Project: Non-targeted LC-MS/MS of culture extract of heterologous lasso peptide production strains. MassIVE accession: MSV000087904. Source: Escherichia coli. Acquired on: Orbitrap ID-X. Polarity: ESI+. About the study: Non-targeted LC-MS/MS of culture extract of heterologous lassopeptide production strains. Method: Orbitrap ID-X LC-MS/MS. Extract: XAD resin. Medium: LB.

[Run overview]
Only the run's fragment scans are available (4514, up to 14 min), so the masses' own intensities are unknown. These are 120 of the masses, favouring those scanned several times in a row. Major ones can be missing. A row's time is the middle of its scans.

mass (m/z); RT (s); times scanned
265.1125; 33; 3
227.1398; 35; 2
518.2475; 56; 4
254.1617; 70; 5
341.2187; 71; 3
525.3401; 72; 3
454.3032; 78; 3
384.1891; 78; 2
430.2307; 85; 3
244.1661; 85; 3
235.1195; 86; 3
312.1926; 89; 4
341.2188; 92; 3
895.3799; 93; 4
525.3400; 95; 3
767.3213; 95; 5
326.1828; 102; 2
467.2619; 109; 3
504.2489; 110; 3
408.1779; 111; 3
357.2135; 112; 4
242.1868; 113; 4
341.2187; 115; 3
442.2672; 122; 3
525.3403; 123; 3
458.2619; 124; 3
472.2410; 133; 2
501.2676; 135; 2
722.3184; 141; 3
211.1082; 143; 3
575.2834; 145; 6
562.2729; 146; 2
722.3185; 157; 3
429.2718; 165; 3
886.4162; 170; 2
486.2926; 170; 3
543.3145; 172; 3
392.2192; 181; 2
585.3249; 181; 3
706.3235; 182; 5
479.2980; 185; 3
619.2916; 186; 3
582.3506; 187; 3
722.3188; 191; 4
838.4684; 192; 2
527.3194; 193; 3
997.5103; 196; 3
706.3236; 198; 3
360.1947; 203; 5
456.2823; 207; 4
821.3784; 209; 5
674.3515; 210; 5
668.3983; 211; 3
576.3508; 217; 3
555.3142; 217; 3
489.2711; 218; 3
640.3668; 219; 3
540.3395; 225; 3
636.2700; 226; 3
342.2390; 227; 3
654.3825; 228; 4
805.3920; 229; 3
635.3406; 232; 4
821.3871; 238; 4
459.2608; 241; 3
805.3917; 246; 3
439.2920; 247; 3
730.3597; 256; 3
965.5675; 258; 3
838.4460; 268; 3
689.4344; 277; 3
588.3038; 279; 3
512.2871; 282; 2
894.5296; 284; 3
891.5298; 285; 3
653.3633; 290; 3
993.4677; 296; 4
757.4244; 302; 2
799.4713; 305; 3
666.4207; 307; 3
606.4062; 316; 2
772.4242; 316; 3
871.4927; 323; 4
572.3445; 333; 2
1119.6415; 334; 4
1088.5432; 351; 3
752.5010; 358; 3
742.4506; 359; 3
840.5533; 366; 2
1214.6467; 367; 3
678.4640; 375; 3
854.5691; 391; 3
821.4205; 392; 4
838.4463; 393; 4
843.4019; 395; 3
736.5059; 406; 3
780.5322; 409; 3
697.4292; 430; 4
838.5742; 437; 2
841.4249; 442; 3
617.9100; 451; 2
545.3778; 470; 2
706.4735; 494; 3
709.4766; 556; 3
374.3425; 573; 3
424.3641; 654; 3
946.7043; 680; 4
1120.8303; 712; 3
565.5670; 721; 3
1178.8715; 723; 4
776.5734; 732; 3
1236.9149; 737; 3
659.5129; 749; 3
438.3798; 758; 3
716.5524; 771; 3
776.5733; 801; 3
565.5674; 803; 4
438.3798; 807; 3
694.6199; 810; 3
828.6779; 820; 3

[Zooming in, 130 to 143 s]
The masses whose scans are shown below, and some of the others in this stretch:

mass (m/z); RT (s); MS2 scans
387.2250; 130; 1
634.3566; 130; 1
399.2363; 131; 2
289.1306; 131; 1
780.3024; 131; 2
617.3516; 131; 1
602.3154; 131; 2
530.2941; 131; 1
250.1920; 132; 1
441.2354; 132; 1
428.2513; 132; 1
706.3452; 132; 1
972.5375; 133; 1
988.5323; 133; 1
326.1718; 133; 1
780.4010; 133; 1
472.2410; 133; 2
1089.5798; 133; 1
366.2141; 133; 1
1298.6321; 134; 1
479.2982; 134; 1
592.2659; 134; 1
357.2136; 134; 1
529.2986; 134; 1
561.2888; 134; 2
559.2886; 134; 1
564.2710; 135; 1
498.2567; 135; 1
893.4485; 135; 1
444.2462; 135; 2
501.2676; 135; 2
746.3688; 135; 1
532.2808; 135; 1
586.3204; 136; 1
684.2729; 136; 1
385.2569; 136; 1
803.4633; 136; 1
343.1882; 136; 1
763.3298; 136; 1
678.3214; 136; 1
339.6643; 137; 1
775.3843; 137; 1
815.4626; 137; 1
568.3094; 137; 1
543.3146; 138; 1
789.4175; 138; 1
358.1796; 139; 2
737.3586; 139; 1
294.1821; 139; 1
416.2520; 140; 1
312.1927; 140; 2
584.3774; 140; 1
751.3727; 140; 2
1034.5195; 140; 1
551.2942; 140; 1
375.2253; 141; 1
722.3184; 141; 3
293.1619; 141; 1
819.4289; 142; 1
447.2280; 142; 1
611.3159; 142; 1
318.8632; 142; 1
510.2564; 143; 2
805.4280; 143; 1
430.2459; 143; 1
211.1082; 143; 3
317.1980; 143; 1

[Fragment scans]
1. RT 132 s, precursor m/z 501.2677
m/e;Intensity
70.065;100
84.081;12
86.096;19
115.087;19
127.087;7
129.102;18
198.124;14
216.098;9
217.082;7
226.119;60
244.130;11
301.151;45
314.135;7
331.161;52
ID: C21H37N6O8+; most likely C21H36N6O8 as [M+H]+. No structure assigned. Likely class: Polypeptides.
Peak formulas, by exact mass:
  70.065 C4H8N+
  84.081 C5H10N+
  86.096 C5H12N+
  115.087 C5H11N2O+
  127.087 C6H11N2O+
  129.102 C6H13N2O+
  198.124 C9H16N3O2+
  216.098 C8H14N3O4+
  217.082 C8H13N2O5+
  226.119 C10H16N3O3+
  244.130 C10H18N3O4+
  301.151 C12H21N4O5+
  314.135 C13H20N3O6+ loss of C8H17N3O2
  331.161 C13H23N4O6+ loss of C8H14N2O2

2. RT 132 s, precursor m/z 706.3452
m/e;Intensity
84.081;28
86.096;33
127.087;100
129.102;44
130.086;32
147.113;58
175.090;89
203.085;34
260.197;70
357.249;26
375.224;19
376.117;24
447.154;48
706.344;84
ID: C29H52N7O11S+; most likely C29H51N7O11S as [M+H]+. No structure assigned. Likely class: Polypeptides.
Peak formulas, by exact mass:
  84.081 C5H10N+
  86.096 C5H12N+
  127.087 C6H11N2O+
  129.102 C6H13N2O+
  130.086 C6H12NO2+
  147.113 C6H15N2O2+
  175.090 C7H15N2OS+
  260.197 C12H26N3O3+
  357.249 C17H33N4O4+
  375.224 C16H31N4O6+
  447.154 C17H27N4O8S+
  706.344 C29H52N7O11S+ (precursor)

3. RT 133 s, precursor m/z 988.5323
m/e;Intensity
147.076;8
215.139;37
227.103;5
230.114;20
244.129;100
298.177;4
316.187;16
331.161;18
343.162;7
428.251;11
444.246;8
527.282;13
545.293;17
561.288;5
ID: C42H74N11O16+; most likely C21H35N5O8 as [2M+NH4]+. No structure assigned. This ion alone may not settle the call.
Peak formulas, by exact mass:
  147.076 C5H11N2O3+
  215.139 C10H19N2O3+
  227.103 C10H15N2O4+
  230.114 C9H16N3O4+
  244.129 C10H18N3O4+

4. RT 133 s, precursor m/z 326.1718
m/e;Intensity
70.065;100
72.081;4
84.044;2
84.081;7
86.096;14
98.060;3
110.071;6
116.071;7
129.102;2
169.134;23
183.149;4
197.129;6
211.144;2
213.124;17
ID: Ion formula probably C15H24N3O5+. This ion alone may not settle the call.
Peak formulas, by exact mass:
  70.065 C4H8N+
  84.081 C5H10N+
  86.096 C5H12N+
  110.071 C5H8N3+
  116.071 C5H10NO2+
  169.134 C9H17N2O+ loss of C6H7NO4
  183.149 C10H19N2O+ loss of C5H5NO4
  197.129 C10H17N2O2+ loss of C5H7NO3
  213.124 C10H17N2O3+ loss of C5H7NO2

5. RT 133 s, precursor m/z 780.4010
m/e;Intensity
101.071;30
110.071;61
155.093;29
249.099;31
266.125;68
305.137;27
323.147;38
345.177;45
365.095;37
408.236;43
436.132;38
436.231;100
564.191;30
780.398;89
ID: Small ions: 155.093 C6H11N4O+, 110.071 C5H8N3+, 101.071 C4H9N2O+. Often a marker: 110.071 (histidine immonium); isomers are possible. Formula: undetermined. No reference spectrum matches.

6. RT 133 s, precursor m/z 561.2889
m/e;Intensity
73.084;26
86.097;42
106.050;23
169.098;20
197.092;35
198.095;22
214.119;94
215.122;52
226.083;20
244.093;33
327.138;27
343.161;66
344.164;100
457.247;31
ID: C23H41N6O10+; most likely C23H40N6O10 as [M+H]+. No structure assigned. Likely class: Carboxylic acids and derivatives.
Peak formulas, by exact mass:
  86.097 C5H12N+
  106.050 C3H8NO3+
  169.098 C8H13N2O2+
  197.092 C9H13N2O3+
  214.119 C9H16N3O3+
  226.083 C9H12N3O4+
  244.093 C9H14N3O5+

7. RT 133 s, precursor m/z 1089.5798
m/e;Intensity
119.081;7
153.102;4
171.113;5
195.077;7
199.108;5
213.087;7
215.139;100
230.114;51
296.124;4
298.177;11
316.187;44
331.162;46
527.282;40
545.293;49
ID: The ion is C46H81N12O18+. Likely class: Carboxylic acids and derivatives. This ion alone may not settle the call.
Peak formulas, by exact mass:
  119.081 C4H11N2O2+
  153.102 C8H13N2O+
  171.113 C8H15N2O2+
  195.077 C9H11N2O3+
  199.108 C9H15N2O3+
  213.087 C9H13N2O4+
  215.139 C10H19N2O3+
  230.114 C9H16N3O4+

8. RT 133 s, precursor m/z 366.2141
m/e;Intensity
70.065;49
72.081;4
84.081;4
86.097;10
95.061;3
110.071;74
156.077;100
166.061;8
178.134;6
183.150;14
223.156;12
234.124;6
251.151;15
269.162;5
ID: Tentatively CC(C)CC(NC(=O)C1CCCN1)C(=O)NC(Cc1cnc[nH]1)C(=O)O or a related isomer (C17H27N5O4, [M+H]+). Likely class: Carboxylic acids and derivatives.
Candidates for C17H27N5O4 [M+H]+, with the chance of each:
  0.18 CC(C)CC(NC(=O)C1CCCN1)C(=O)NC(Cc1cnc[nH]1)C(=O)O
  0.08 CCC(C)C(NC(=O)C1CCCN1)C(=O)NC(Cc1cnc[nH]1)C(=O)O
  0.74 none of these
Peak formulas, by exact mass:
  70.065 C4H8N+
  72.081 C4H10N+
  84.081 C5H10N+
  86.097 C5H12N+
  110.071 C5H8N3+
  156.077 C6H10N3O2+
  166.061 C7H8N3O2+
  178.134 C10H16N3+ loss of C7H12N2O4
  183.150 C10H19N2O+ loss of C7H9N3O3
  223.156 C11H19N4O+ loss of C6H9NO3
  234.124 C12H16N3O2+ loss of C5H12N2O2
  251.151 C12H19N4O2+ loss of C5H9NO2
  269.162 C12H21N4O3+ loss of C5H7NO

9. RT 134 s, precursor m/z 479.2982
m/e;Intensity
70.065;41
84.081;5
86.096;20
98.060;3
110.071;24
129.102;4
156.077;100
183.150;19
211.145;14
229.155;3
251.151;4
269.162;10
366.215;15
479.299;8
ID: C23H39N6O5+; most likely C23H38N6O5 as [M+H]+. No structure assigned. Likely class: Polypeptides.
Peak formulas, by exact mass:
  70.065 C4H8N+
  84.081 C5H10N+
  86.096 C5H12N+
  110.071 C5H8N3+
  129.102 C6H13N2O+
  156.077 C6H10N3O2+
  183.150 C10H19N2O+
  211.145 C11H19N2O2+
  269.162 C12H21N4O3+
  366.215 C17H28N5O4+ loss of C6H11NO
  479.299 C23H39N6O5+ (precursor)

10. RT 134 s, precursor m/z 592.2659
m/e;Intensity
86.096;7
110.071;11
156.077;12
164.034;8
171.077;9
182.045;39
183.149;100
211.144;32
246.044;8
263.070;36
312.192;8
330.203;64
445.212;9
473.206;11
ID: Small ions: 171.077 C7H11N2O3+, 156.077 C6H10N3O2+, 110.071 C5H8N3+, 86.096 C5H12N+. Formula candidates: C32H38N3O8+, score 0.08. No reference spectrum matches.

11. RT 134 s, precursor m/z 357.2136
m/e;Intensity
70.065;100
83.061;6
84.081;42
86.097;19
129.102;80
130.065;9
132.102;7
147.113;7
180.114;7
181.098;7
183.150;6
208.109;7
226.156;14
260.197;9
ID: The ion is C16H29N4O5+. Possibly formed in the source.
Peak formulas, by exact mass:
  70.065 C4H8N+
  83.061 C4H7N2+
  84.081 C5H10N+
  86.097 C5H12N+
  129.102 C6H13N2O+
  130.065 C9H8N+
  132.102 C6H14NO2+
  147.113 C6H15N2O2+
  180.114 C9H14N3O+ loss of C7H15NO4
  181.098 C9H13N2O2+ loss of C7H16N2O3
  183.150 C10H19N2O+ loss of C6H10N2O4
  208.109 C10H14N3O2+ loss of C6H15NO3
  226.156 C11H20N3O2+ loss of C5H9NO3
  260.197 C12H26N3O3+ loss of C4H3NO2

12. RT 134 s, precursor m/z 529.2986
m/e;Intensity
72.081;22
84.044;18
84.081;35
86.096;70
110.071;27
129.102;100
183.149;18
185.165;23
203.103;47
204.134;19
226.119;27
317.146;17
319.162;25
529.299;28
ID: Ion formula probably C23H41N6O8+. This ion alone may not settle the call.
Peak formulas, by exact mass:
  72.081 C4H10N+
  84.044 C4H6NO+
  84.081 C5H10N+
  86.096 C5H12N+
  110.071 C5H8N3+
  129.102 C6H13N2O+
  183.149 C10H19N2O+
  185.165 C10H21N2O+
  203.103 C8H15N2O4+
  204.134 C8H18N3O3+
  226.119 C10H16N3O3+
  317.146 C12H21N4O6+
  319.162 C12H23N4O6+
  529.299 C23H41N6O8+ (precursor)

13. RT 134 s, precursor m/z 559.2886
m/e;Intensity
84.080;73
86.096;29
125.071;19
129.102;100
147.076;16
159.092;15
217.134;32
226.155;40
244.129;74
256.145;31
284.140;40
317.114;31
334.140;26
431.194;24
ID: C27H39N6O7+; most likely C27H38N6O7 as [M+H]+. No structure assigned. Likely class: Polypeptides.
Peak formulas, by exact mass:
  84.080 C5H10N+
  86.096 C5H12N+
  125.071 C6H9N2O+
  129.102 C6H13N2O+
  147.076 C5H11N2O3+
  159.092 C10H11N2+
  217.134 C13H17N2O+
  226.155 C11H20N3O2+
  244.129 C10H18N3O4+
  256.145 C15H18N3O+
  284.140 C16H18N3O2+
  317.114 C16H17N2O5+
  334.140 C16H20N3O5+
  431.194 C21H27N4O6+ loss of C6H12N2O

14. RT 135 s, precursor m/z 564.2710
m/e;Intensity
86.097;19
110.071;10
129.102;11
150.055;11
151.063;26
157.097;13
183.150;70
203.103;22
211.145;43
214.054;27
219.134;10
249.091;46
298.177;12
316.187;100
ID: Small ions: 157.097 C7H13N2O2+, 129.102 C6H13N2O+, 110.071 C5H8N3+, 86.097 C5H12N+. Often a marker: 86.097 (leucine or isoleucine immonium); isomers are possible. Formula candidates: C31H38N3O7+, score 0.17. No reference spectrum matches.

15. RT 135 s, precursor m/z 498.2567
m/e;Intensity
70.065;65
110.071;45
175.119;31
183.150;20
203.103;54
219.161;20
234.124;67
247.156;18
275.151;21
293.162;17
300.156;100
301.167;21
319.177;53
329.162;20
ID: Small ions: 110.071 C5H8N3+, 70.065 C4H8N+. Often a marker: 110.071 (histidine immonium), 70.065 (proline immonium); isomers are possible. Formula candidates: C22H36N5O8+, score 0.12. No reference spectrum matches.

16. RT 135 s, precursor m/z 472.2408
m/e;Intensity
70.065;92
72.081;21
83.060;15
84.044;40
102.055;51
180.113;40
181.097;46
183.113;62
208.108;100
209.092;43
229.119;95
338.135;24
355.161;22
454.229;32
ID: C20H34N5O8+; most likely C20H33N5O8 as [M+H]+. No structure assigned.
Candidates for C20H33N5O8 [M+H]+, with the chance of each:
  0.13 CC(C)C(NC(=O)C(CCC(=O)O)NC(=O)C1CCCN1C(=O)C(N)CCC(N)=O)C(=O)O (in silico)
  0.03 CC(C)C(NC(=O)C(CCC(=O)O)NC(=O)C(CCC(N)=O)NC(=O)C1CCCN1)C(=O)O (in silico)
  0.84 none of these
Peak formulas, by exact mass:
  70.065 C4H8N+
  72.081 C4H10N+
  83.060 C4H7N2+
  84.044 C4H6NO+
  102.055 C4H8NO2+
  180.113 C9H14N3O+
  181.097 C9H13N2O2+
  183.113 C9H15N2O2+
  208.108 C10H14N3O2+
  209.092 C10H13N2O3+
  229.119 C10H17N2O4+
  338.135 C15H20N3O6+ loss of C5H14N2O2
  355.161 C15H23N4O6+ loss of C5H11NO2
  454.229 C20H32N5O7+ loss of H2O

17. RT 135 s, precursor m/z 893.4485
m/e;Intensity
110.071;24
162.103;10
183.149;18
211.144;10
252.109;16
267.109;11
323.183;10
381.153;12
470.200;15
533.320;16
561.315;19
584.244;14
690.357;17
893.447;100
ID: Small ions: 162.103 C9H12N3+, 110.071 C5H8N3+. Often a marker: 110.071 (histidine immonium); isomers are possible. Formula: undetermined. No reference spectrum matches.

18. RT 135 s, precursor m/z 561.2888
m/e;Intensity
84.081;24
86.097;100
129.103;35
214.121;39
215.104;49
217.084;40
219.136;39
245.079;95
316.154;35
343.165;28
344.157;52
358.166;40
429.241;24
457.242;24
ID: C23H41N6O10+; most likely C23H40N6O10 as [M+H]+. No structure assigned. This scan alone may not settle the call.
Peak formulas, by exact mass:
  84.081 C5H10N+
  86.097 C5H12N+
  129.103 C6H13N2O+
  215.104 C10H11N6+
  217.084 C9H9N6O+
  219.136 C10H15N6+
  358.166 C20H24NO5+
  457.242 C19H33N6O7+ loss of C4H8O3

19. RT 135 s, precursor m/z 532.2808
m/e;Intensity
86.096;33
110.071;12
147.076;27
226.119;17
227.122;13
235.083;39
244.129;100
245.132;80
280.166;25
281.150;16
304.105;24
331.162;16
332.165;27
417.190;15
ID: Small ions: 147.076 C5H11N2O3+, 110.071 C5H8N3+, 86.096 C5H12N+. Often a marker: 86.096 (leucine or isoleucine immonium); isomers are possible. Formula: undetermined. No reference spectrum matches.

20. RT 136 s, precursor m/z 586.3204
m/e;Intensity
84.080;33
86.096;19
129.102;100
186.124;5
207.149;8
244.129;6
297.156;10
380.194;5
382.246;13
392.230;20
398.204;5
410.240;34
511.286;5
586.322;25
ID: Ion formula probably C25H44N7O9+.
Peak formulas, by exact mass:
  84.080 C5H10N+
  86.096 C5H12N+
  129.102 C6H13N2O+
  186.124 C8H16N3O2+
  207.149 C12H19N2O+
  244.129 C10H18N3O4+
  380.194 C17H26N5O5+
  382.246 C18H32N5O4+
  398.204 C17H28N5O6+ loss of C8H16N2O3
  511.286 C23H39N6O7+ loss of C2H5NO2
  586.322 C25H44N7O9+ (precursor)

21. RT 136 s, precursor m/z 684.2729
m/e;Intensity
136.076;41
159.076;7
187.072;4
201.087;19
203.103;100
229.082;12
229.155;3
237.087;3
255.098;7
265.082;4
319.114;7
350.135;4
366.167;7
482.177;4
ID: Small ions: 159.076 C6H11N2O3+, 136.076 C8H10NO+. Often a marker: 136.076 (tyrosine immonium); isomers are possible. Formula: undetermined. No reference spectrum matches.

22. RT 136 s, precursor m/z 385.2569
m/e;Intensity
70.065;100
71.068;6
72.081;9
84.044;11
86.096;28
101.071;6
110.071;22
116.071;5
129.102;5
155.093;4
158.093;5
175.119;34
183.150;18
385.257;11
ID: C17H33N6O4+; most likely C17H32N6O4 as [M+H]+. No structure assigned. Likely class: Polypeptides.
Candidates for C17H32N6O4 [M+H]+, with the chance of each:
  0.34 prolylisoleucylarginine, CCC(C)C(NC(=O)C1CCCN1)C(=O)NC(CCCN=C(N)N)C(=O)O
  0.05 Pro-Leu-Arg, CC(C)CC(NC(=O)C1CCCN1)C(=O)NC(CCCN=C(N)N)C(=O)O
  0.61 none of these
Peak formulas, by exact mass:
  70.065 C4H8N+
  72.081 C4H10N+
  84.044 C4H6NO+
  86.096 C5H12N+
  101.071 C4H9N2O+
  110.071 C5H8N3+
  116.071 C5H10NO2+
  129.102 C6H13N2O+
  155.093 C6H11N4O+
  158.093 C6H12N3O2+
  175.119 C6H15N4O2+
  183.150 C10H19N2O+
  385.257 C17H33N6O4+ (precursor)

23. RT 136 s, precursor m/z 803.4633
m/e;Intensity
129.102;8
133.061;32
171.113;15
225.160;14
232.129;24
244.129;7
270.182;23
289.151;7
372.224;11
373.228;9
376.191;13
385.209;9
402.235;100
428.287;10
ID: Ion formula probably C34H63N10O12+. This ion alone may not settle the call.
Peak formulas, by exact mass:
  129.102 C6H13N2O+
  133.061 C4H9N2O3+
  171.113 C8H15N2O2+
  225.160 C12H21N2O2+
  232.129 C9H18N3O4+
  244.129 C10H18N3O4+
  270.182 C13H24N3O3+

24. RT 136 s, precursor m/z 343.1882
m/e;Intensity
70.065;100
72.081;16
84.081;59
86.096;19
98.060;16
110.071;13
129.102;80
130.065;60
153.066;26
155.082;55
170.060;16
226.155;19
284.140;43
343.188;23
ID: C17H23N6O2+; most likely C17H22N6O2 as [M+H]+. No structure assigned.
Peak formulas, by exact mass:
  70.065 C4H8N+
  72.081 C4H10N+
  84.081 C5H10N+
  86.096 C5H12N+
  98.060 C5H8NO+
  110.071 C5H8N3+
  129.102 C6H13N2O+
  130.065 C9H8N+
  153.066 C7H9N2O2+ loss of C10H14N4
  155.082 C7H11N2O2+ loss of C10H12N4
  170.060 C11H8NO+ loss of C6H15N5O
  226.155 C11H20N3O2+ loss of C6H3N3
  284.140 C16H18N3O2+ loss of CH5N3
  343.188 C17H23N6O2+ (precursor)

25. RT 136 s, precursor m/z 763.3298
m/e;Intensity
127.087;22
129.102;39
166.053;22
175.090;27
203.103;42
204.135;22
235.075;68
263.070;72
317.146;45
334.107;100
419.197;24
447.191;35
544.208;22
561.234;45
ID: Small ions: 129.102 C6H13N2O+, 127.087 C6H11N2O+. Formula: undetermined. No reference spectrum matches.

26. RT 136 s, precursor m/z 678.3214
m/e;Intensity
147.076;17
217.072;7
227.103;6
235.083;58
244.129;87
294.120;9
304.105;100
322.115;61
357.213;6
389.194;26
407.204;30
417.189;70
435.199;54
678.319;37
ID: Ion formula probably C29H44N9O10+. Likely class: Polypeptides.
Peak formulas, by exact mass:
  147.076 C5H11N2O3+
  217.072 C10H9N4O2+
  227.103 C10H15N2O4+
  235.083 C10H11N4O3+
  244.129 C10H18N3O4+
  389.194 C18H25N6O4+
  678.319 C29H44N9O10+ (precursor)

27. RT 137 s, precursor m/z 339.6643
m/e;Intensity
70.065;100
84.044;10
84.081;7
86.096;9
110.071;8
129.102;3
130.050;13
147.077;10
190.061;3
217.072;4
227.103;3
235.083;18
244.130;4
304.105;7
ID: Small ions: 130.050 C5H8NO3+, 110.071 C5H8N3+, 86.096 C5H12N+, 84.081 C5H10N+, 84.044 C4H6NO+, 70.065 C4H8N+. Often a marker: 70.065 (proline immonium); isomers are possible. Formula: undetermined. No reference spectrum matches.

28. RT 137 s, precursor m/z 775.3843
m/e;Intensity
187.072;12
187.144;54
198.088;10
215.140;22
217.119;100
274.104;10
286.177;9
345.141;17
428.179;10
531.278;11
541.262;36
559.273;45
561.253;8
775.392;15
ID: Formula: undetermined. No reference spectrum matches.

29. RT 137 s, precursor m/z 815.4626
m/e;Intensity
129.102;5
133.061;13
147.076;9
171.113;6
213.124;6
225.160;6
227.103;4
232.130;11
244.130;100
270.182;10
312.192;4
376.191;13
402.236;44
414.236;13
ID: Small ions: 171.113 C8H15N2O2+, 147.076 C5H11N2O3+. Formula: undetermined. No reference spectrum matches.

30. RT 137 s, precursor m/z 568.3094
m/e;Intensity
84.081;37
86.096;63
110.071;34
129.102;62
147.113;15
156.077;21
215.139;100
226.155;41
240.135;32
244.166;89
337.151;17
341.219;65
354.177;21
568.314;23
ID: C25H42N7O8+; most likely C25H41N7O8 as [M+H]+. No structure assigned.
Peak formulas, by exact mass:
  84.081 C5H10N+
  86.096 C5H12N+
  110.071 C5H8N3+
  129.102 C6H13N2O+
  147.113 C6H15N2O2+
  156.077 C6H10N3O2+
  215.139 C10H19N2O3+
  226.155 C11H20N3O2+
  240.135 C11H18N3O3+
  244.166 C11H22N3O3+
  337.151 C15H21N4O5+
  354.177 C15H24N5O5+
  568.314 C25H42N7O8+ (precursor)

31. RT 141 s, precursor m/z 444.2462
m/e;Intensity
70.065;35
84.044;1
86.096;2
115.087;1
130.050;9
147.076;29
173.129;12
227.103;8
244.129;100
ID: C19H34N5O7+; most likely C19H33N5O7 as [M+H]+. No structure assigned.
Peak formulas, by exact mass:
  70.065 C4H8N+
  130.050 C5H8NO3+
  147.076 C5H11N2O3+
  173.129 C8H17N2O2+
  227.103 C10H15N2O4+
  244.129 C10H18N3O4+

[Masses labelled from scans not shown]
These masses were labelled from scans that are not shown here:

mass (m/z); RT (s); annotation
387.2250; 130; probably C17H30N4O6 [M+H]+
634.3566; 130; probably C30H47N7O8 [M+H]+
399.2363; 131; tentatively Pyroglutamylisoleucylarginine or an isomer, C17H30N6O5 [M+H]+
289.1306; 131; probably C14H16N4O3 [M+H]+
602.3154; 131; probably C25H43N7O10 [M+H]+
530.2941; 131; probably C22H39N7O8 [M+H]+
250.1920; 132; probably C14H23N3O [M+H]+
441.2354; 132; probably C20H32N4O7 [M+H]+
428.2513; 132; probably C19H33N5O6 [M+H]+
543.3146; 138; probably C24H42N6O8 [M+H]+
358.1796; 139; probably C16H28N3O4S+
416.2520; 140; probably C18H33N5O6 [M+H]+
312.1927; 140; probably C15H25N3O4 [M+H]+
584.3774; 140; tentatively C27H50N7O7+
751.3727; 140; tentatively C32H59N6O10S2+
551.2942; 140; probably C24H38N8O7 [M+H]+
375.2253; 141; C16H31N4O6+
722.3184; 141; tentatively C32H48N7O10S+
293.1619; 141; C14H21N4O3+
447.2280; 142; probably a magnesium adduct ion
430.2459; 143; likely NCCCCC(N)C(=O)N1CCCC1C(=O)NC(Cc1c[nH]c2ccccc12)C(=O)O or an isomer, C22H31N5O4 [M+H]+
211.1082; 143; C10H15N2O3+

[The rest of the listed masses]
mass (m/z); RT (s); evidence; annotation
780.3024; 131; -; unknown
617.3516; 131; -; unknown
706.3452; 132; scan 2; probably C29H51N7O11S [M+H]+
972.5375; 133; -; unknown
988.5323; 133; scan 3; probably C21H35N5O8 [2M+NH4]+
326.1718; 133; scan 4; tentatively C15H24N3O5+
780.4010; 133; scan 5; unknown
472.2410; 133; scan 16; probably C20H33N5O8 [M+H]+
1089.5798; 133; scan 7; probably C46H81N12O18+
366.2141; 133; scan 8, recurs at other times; tentatively CC(C)CC(NC(=O)C1CCCN1)C(=O)NC(Cc1cnc[nH]1)C(=O)O or an isomer, C17H27N5O4 [M+H]+ (perhaps background, or a peak's tail)
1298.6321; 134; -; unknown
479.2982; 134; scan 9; probably C23H38N6O5 [M+H]+
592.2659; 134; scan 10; unknown
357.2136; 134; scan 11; C16H29N4O5+
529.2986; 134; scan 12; tentatively C23H41N6O8+
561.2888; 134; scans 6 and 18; probably C23H40N6O10 [M+H]+
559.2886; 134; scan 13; probably C27H38N6O7 [M+H]+
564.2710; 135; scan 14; unknown
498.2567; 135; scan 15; unknown
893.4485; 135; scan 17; unknown
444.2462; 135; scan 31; probably C19H33N5O7 [M+H]+
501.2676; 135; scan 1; probably C21H36N6O8 [M+H]+
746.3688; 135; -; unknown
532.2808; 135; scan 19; unknown
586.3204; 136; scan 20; tentatively C25H44N7O9+
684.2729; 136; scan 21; unknown
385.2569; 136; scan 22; probably C17H32N6O4 [M+H]+
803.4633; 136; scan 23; tentatively C34H63N10O12+
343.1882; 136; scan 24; probably C17H22N6O2 [M+H]+
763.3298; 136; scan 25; unknown
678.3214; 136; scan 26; tentatively C29H44N9O10+
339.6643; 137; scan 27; unknown
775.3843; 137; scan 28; unknown
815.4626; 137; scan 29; unknown
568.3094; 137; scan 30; probably C25H41N7O8 [M+H]+
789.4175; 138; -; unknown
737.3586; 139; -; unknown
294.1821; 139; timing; probably [M+H-H2O]+ of the molecule that gives 312.1927 (C15H25N3O4)
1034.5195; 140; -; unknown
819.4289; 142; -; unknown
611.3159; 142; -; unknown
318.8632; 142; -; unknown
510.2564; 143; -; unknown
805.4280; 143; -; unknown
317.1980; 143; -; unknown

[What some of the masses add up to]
- At 140 s, 2 masses probably come from one molecule, C15H25N3O4: 312.1927 [M+H]+ and 294.1821 [M+H-H2O]+.